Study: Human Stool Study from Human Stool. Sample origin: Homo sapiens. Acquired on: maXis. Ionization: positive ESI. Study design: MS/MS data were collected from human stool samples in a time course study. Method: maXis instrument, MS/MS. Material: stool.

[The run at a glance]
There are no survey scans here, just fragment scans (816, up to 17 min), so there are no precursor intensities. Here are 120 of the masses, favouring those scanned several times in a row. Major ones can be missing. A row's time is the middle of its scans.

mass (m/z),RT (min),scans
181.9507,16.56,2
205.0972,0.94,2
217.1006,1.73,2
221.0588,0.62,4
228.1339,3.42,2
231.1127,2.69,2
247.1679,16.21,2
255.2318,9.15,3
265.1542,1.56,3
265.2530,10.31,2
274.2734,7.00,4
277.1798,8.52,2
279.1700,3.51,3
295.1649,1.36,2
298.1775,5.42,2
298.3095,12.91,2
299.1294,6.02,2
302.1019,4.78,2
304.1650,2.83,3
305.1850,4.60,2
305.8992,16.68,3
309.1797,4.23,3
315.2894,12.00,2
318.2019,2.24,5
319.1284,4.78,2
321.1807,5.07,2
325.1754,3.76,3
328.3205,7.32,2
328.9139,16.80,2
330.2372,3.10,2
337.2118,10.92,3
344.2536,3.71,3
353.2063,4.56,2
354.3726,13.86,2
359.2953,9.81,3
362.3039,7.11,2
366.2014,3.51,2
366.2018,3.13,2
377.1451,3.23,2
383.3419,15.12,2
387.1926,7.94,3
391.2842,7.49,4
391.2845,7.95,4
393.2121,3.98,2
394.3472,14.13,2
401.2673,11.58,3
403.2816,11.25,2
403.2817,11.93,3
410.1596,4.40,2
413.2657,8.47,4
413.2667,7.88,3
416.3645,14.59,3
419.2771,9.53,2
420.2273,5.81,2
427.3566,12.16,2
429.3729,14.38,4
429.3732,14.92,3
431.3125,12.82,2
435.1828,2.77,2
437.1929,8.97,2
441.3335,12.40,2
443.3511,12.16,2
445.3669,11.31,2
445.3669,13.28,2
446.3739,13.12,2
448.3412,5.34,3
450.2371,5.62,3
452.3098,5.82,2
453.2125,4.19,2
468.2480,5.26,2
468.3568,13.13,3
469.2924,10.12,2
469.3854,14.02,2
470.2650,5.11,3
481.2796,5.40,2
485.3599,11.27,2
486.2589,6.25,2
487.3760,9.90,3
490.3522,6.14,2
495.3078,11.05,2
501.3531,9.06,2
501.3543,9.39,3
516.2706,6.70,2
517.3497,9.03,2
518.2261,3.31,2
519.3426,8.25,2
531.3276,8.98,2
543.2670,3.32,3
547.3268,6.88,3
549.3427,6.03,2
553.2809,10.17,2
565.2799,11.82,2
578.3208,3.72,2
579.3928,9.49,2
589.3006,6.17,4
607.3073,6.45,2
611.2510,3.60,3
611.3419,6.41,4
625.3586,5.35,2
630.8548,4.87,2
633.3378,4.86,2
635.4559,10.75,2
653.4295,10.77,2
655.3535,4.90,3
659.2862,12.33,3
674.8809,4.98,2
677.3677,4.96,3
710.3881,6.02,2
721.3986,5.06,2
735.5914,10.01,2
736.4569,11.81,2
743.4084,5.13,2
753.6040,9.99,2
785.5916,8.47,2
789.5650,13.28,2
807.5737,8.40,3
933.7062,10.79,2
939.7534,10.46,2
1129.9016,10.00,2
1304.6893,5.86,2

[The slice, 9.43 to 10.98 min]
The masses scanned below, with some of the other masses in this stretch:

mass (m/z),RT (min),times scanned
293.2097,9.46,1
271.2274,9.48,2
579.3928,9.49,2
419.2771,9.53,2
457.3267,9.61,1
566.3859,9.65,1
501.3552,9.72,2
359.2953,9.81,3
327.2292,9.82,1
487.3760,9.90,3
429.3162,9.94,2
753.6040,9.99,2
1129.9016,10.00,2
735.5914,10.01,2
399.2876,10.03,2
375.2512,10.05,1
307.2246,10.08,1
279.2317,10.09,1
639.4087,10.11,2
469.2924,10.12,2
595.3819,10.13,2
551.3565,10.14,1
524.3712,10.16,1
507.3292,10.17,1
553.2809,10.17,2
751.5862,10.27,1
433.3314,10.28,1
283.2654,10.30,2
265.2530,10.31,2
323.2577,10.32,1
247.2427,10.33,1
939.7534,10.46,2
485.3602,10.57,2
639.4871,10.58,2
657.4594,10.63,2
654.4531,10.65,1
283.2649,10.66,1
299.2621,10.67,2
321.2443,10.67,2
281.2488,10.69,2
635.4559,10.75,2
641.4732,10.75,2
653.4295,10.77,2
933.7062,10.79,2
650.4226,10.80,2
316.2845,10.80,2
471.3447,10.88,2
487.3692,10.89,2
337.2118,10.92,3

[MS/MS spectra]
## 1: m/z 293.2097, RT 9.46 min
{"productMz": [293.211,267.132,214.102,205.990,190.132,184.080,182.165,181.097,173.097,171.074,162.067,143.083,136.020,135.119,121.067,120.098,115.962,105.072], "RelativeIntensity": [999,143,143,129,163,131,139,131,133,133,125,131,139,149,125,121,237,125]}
Ion formula probably C16H30NaO3+. Another ion of the same compound would help confirm this. Much of the strong signal is not assigned to this ion.

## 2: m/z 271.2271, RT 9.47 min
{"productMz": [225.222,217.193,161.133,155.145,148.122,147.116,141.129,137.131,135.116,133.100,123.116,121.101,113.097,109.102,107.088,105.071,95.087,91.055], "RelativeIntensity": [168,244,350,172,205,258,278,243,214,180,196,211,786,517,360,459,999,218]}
Ion formula probably C16H31O3+.

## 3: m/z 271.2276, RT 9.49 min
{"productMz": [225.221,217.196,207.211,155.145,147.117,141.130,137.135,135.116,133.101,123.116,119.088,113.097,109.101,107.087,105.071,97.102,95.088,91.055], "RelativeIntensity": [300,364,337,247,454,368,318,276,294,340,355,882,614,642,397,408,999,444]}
Ion formula probably C16H31O3+. This scan alone may not settle the call.
Ranked candidates for C16H30O3 [M+H]+: CC1(O)CCC2C(C)(C)C(O)CCC2(C)C1CCO 8%; Malyngolide, CCCCCCCCCC1(CO)CCC(C)C(=O)O1 3%; none of these 89%
Peak assignments: 91.055 = C7H7+; 97.102 = C7H13+; 105.071 = C8H9+; 107.087 = C8H11+; 109.101 = C8H13+; 113.097 = C7H13O+; 123.116 = C9H15+; 133.101 = C10H13+; 135.116 = C10H15+; 147.117 = C11H15+; 207.211 = C15H27+ (CH2O2 + H2O lost); 217.196 = C16H25+ (3 H2O lost); 225.221 = C15H29O+ (CH2O2 lost)

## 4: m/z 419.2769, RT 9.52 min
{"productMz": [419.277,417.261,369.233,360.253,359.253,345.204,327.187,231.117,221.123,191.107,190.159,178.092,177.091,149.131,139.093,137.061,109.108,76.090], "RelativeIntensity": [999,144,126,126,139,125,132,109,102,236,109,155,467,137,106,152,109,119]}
Ion formula probably C23H40NaO5+. This scan alone may not settle the call.

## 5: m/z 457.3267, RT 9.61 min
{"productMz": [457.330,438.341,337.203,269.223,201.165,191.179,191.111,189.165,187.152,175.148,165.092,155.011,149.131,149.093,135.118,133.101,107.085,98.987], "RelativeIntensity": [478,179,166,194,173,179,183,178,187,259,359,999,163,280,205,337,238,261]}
Fragments with one fitting formula: 133.101 C10H13+, 107.085 C8H11+.

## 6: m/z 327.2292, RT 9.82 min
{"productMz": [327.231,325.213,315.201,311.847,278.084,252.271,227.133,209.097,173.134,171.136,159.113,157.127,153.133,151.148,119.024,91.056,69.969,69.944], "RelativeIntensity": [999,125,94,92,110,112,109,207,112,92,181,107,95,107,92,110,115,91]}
Ion formula probably C20H32NaO2+.

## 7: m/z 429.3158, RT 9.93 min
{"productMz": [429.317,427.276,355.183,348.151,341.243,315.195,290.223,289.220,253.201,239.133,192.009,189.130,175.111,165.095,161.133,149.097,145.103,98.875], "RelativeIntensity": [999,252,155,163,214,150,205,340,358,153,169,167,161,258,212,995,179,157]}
Fragments with one fitting formula: 161.133 C12H17+, 149.097 C10H13O+.

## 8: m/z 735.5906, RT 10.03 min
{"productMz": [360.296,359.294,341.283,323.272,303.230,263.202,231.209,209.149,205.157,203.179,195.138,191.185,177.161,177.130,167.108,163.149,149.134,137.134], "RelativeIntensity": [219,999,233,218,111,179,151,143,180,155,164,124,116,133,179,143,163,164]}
Ion formula probably C48H79O5+. This scan alone may not settle the call.

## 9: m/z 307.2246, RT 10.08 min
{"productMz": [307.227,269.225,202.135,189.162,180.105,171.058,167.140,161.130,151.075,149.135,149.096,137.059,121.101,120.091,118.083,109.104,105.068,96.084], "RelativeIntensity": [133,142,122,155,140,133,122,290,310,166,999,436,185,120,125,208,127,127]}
Candidate ion formulas, none certain: C19H31O3+, score 0.15. Fragments with one fitting formula: 121.101 C9H13+.

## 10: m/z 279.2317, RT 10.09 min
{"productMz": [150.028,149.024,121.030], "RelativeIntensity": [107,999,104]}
Ion formula probably C18H31O2+. This scan alone may not settle the call. Much of the strong signal is not assigned to this ion.

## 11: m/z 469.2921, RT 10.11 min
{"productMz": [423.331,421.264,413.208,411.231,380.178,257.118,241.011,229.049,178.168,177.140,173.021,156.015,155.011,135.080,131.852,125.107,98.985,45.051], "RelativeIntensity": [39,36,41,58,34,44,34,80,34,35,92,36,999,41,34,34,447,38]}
A weak lead: LPG O-16:1, C22H45O8P, [M+H]+.
Peak assignments: 98.985 = H4O4P+; 135.080 = C9H11O+; 155.011 = C3H8O5P+; 173.021 = C3H10O6P+

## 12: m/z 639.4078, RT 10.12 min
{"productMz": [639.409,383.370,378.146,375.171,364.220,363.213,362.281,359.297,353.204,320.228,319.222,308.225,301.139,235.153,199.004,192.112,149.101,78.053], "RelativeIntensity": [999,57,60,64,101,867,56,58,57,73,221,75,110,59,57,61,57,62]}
[M+Na]+ of C33H60O10; probably Nonoxynol-9, CCCCCCCCCc1ccc(OCCOCCOCCOCCOCCOCCOCCOCCOCCO)cc1 or a near isomer. Another ion of the same compound would help confirm this.
Peak assignments: 235.153 = C11H23O5+; 359.297 = C24H39O2+; 363.213 = C19H32NaO5+; 383.370 = C28H47+; 639.409 = C33H60NaO10+ precursor

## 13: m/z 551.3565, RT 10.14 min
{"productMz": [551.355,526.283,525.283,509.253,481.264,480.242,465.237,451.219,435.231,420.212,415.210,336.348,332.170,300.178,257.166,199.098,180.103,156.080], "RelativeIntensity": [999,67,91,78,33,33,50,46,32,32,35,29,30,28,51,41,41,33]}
Fragments with one fitting formula: 156.080 C11H10N+.

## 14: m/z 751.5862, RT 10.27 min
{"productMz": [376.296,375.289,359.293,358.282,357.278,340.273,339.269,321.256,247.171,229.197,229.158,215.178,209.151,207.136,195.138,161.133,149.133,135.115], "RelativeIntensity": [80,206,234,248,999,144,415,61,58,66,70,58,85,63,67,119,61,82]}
Ion C48H79O6+, likely [M+H]+ of C48H78O6; structure open. Likely class: Steroids and steroid derivatives.
Ranked candidates for C48H78O6 [M+H]+: CC(CCC(=O)O)C1CCC2C3CCC4CC(OC(=O)CCC(C)C5CCC6C7CC(O)C8CC(O)CCC8(C)C7CCC56C)CCC4(C)C3CCC12C 12%; CC(CCC(=O)OC1CCC2(C)C(CCC3C2CC(O)C2(C)C(C(C)CCC(=O)O)CCC32)C1)C1CCC2C3CCC4CC(O)CCC4(C)C3CCC12C 9%; CC(CCC(=O)O)C1CCC2C3CCC4CC(OC(=O)CCC(C)C5CCC6C7CCC8CC(O)CCC8(C)C7CC(O)C56C)CCC4(C)C3CCC12C 8%; CC(CCC(=O)OC1CCC2(C)C(C1)CC(O)C1C2CCC2(C)C(C(C)CCC(=O)O)CCC12)C1CCC2C3CCC4CC(O)CCC4(C)C3CCC12C (in silico) 6%; CC(CCC(=O)O)C1CCC2C3CCC4CC(OC(=O)CCC(C)C5CCC6C7C(O)CC8CC(O)CCC8(C)C7CCC56C)CCC4(C)C3CCC12C 5%; none of these 60%
Peak assignments: 149.133 = C11H17+; 161.133 = C12H17+; 195.138 = C12H19O2+; 215.178 = C16H23+; 229.158 = C16H21O+; 229.197 = C17H25+; 247.171 = C16H23O2+; 339.269 = C24H35O+; 357.278 = C24H37O2+; 359.293 = C24H39O2+; 375.289 = C24H39O3+

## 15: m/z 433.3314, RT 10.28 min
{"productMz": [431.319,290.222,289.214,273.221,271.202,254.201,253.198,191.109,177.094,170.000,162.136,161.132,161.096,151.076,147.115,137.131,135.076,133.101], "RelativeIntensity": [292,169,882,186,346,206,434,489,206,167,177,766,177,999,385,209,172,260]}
Ion formula C27H45O4+; adduct and structure open. This scan alone may not settle the call. Much of the strong signal is not assigned to this ion.

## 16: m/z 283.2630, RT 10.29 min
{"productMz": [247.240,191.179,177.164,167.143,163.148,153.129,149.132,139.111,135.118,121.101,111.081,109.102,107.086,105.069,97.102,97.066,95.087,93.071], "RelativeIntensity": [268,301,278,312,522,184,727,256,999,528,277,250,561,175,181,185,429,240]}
Ion C18H35O2+, likely [M+H]+ of C18H34O2; structure open. Likely class: Fatty Acyls.
Peak assignments: 93.071 = C7H9+; 95.087 = C7H11+; 97.102 = C7H13+; 105.069 = C8H9+; 107.086 = C8H11+; 109.102 = C8H13+; 111.081 = C7H11O+; 121.101 = C9H13+; 135.118 = C10H15+; 139.111 = C9H15O+; 149.132 = C11H17+; 153.129 = C10H17O+; 167.143 = C11H19O+

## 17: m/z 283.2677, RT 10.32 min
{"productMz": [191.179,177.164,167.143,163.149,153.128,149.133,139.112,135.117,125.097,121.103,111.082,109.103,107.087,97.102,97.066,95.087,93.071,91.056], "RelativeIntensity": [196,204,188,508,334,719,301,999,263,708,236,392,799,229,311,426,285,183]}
No confident match or formula.

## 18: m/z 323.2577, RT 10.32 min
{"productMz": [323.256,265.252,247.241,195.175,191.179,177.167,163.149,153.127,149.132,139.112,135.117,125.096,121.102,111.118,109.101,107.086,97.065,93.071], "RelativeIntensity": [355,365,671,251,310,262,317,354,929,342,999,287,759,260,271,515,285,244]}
Ion formula probably C18H36NaO3+.
Ranked candidates for C18H36O3 [M+Na]+: 18-hydroxyoctadecanoic acid, O=C(O)CCCCCCCCCCCCCCCCCO 24%; 10(S)-Hydroxyoctadecanoic acid, CCCCCCCCC(O)CCCCCCCCC(=O)O 11%; 9-hydroxy-octadecanoate, CCCCCCCCCC(O)CCCCCCCC(=O)O 4%; 11-Hydroxystearic acid, CCCCCCCC(O)CCCCCCCCCC(=O)O 4%; none of these 57%
Peak assignments: 97.065 = C6H9O+; 107.086 = C8H11+; 109.101 = C8H13+; 121.102 = C9H13+; 125.096 = C8H13O+; 135.117 = C10H15+; 139.112 = C9H15O+; 149.132 = C11H17+; 153.127 = C10H17O+; 163.149 = C12H19+; 195.175 = C13H23O+; 323.256 = C18H36NaO3+ precursor

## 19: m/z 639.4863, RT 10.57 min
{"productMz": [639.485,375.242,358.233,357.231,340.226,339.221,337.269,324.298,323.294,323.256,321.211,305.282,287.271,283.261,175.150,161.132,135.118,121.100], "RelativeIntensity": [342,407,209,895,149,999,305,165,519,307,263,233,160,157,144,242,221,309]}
Fragments with one fitting formula: 135.118 C10H15+.

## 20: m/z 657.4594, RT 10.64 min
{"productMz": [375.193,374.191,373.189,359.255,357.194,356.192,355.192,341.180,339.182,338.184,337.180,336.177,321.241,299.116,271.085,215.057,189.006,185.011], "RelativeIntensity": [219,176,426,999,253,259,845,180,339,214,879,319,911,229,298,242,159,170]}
Candidate ion formulas, none certain: C35H66N2O7P+, score 0.14.

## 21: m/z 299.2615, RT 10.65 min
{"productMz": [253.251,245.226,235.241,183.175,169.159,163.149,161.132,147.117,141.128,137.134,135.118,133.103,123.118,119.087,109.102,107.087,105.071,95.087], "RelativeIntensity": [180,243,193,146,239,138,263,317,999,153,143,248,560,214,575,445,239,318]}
Fragments with one fitting formula: 95.087 C7H11+.

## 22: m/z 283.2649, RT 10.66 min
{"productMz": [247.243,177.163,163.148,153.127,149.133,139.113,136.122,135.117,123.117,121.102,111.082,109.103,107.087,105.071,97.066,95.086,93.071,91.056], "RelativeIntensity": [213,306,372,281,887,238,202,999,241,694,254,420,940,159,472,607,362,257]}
Candidate ion formulas, none certain: C18H35O2+, score 0.73. If right, neutral C18H34O2, [M+H]+. Under C18H35O2+: assigned ions: 247.243 C18H31+, 153.127 C10H17O+, 149.133 C11H17+, 139.113 C9H15O+, 135.117 C10H15+, 123.117 C9H15+, 121.102 C9H13+, 107.087 C8H11+, 105.071 C8H9+, 97.066 C6H9O+, 95.086 C7H11+, 93.071 C7H9+.

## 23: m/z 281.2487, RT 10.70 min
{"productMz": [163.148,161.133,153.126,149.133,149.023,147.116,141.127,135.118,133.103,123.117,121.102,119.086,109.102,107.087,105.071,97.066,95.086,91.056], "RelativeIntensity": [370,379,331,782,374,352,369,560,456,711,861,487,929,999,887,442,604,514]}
Ion formula C18H33O2+; adduct and structure open. This scan alone may not settle the call.

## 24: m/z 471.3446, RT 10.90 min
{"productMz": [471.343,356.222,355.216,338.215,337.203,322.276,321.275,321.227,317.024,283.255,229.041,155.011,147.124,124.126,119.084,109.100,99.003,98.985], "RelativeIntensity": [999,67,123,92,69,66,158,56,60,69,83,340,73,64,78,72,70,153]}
Ion formula probably C28H48NaO4+. Another ion of the same compound would help confirm this.

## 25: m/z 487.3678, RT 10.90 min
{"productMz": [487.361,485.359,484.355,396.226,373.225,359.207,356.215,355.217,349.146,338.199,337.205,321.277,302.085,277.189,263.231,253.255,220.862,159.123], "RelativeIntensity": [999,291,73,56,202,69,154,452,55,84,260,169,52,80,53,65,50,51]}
Unknown.

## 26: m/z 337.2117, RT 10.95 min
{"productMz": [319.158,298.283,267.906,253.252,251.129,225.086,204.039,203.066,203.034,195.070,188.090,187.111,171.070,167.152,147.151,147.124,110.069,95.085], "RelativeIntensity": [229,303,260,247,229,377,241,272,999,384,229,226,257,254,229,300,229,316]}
Fragments with one fitting formula: 147.124 C5H15N4O+, 95.085 C7H11+.

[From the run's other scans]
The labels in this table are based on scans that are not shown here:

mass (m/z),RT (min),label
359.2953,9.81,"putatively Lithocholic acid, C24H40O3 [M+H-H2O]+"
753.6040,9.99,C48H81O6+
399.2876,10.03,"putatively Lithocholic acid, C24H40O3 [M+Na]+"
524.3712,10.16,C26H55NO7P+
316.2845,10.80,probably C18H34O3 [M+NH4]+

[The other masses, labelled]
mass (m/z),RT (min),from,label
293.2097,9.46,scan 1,tentatively C16H30NaO3+ (the spectrum may be mixed)
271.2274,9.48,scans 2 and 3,tentatively C16H31O3+
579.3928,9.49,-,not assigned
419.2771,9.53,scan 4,tentatively C23H40NaO5+
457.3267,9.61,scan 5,not assigned
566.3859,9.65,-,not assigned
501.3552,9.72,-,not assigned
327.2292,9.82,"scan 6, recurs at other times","tentatively C20H32NaO2+ (perhaps background, or a peak's tail)"
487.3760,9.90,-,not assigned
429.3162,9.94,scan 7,not assigned
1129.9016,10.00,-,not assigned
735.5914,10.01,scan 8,tentatively C48H79O5+
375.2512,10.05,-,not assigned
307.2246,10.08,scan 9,not assigned
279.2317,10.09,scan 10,tentatively C18H31O2+ (the spectrum may be mixed)
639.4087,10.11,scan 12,"likely Nonoxynol-9 or an isomer, C33H60O10 [M+Na]+, usually a lab contaminant"
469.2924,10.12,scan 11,"tentatively LPG O-16:1, C22H45O8P [M+H]+"
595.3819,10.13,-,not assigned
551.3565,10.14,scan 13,not assigned
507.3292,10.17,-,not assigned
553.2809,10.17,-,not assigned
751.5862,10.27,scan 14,probably C48H78O6 [M+H]+
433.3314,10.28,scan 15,probably C27H45O4+ (the spectrum may be mixed)
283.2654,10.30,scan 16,probably C18H34O2 [M+H]+
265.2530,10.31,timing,probably [M+H-H2O]+ of the molecule that gives 283.2654 (C18H34O2)
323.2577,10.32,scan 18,tentatively C18H36NaO3+
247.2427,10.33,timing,probably [M+H-2H2O]+ of the molecule that gives 283.2654 (C18H34O2)
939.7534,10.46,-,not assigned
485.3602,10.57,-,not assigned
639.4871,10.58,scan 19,not assigned
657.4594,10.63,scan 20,not assigned
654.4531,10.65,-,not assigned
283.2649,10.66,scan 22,not assigned
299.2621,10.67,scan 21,not assigned
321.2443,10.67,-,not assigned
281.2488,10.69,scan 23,probably C18H33O2+
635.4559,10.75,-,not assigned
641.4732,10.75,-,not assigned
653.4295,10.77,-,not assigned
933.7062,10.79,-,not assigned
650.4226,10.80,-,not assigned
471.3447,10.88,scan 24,tentatively C28H48NaO4+
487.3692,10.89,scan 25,not assigned
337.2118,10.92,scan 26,not assigned

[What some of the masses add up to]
- At 10.30 min, 3 masses probably come from one molecule, C18H34O2: 283.2654 [M+H]+, 265.2530 [M+H-H2O]+ and 247.2427 [M+H-2H2O]+.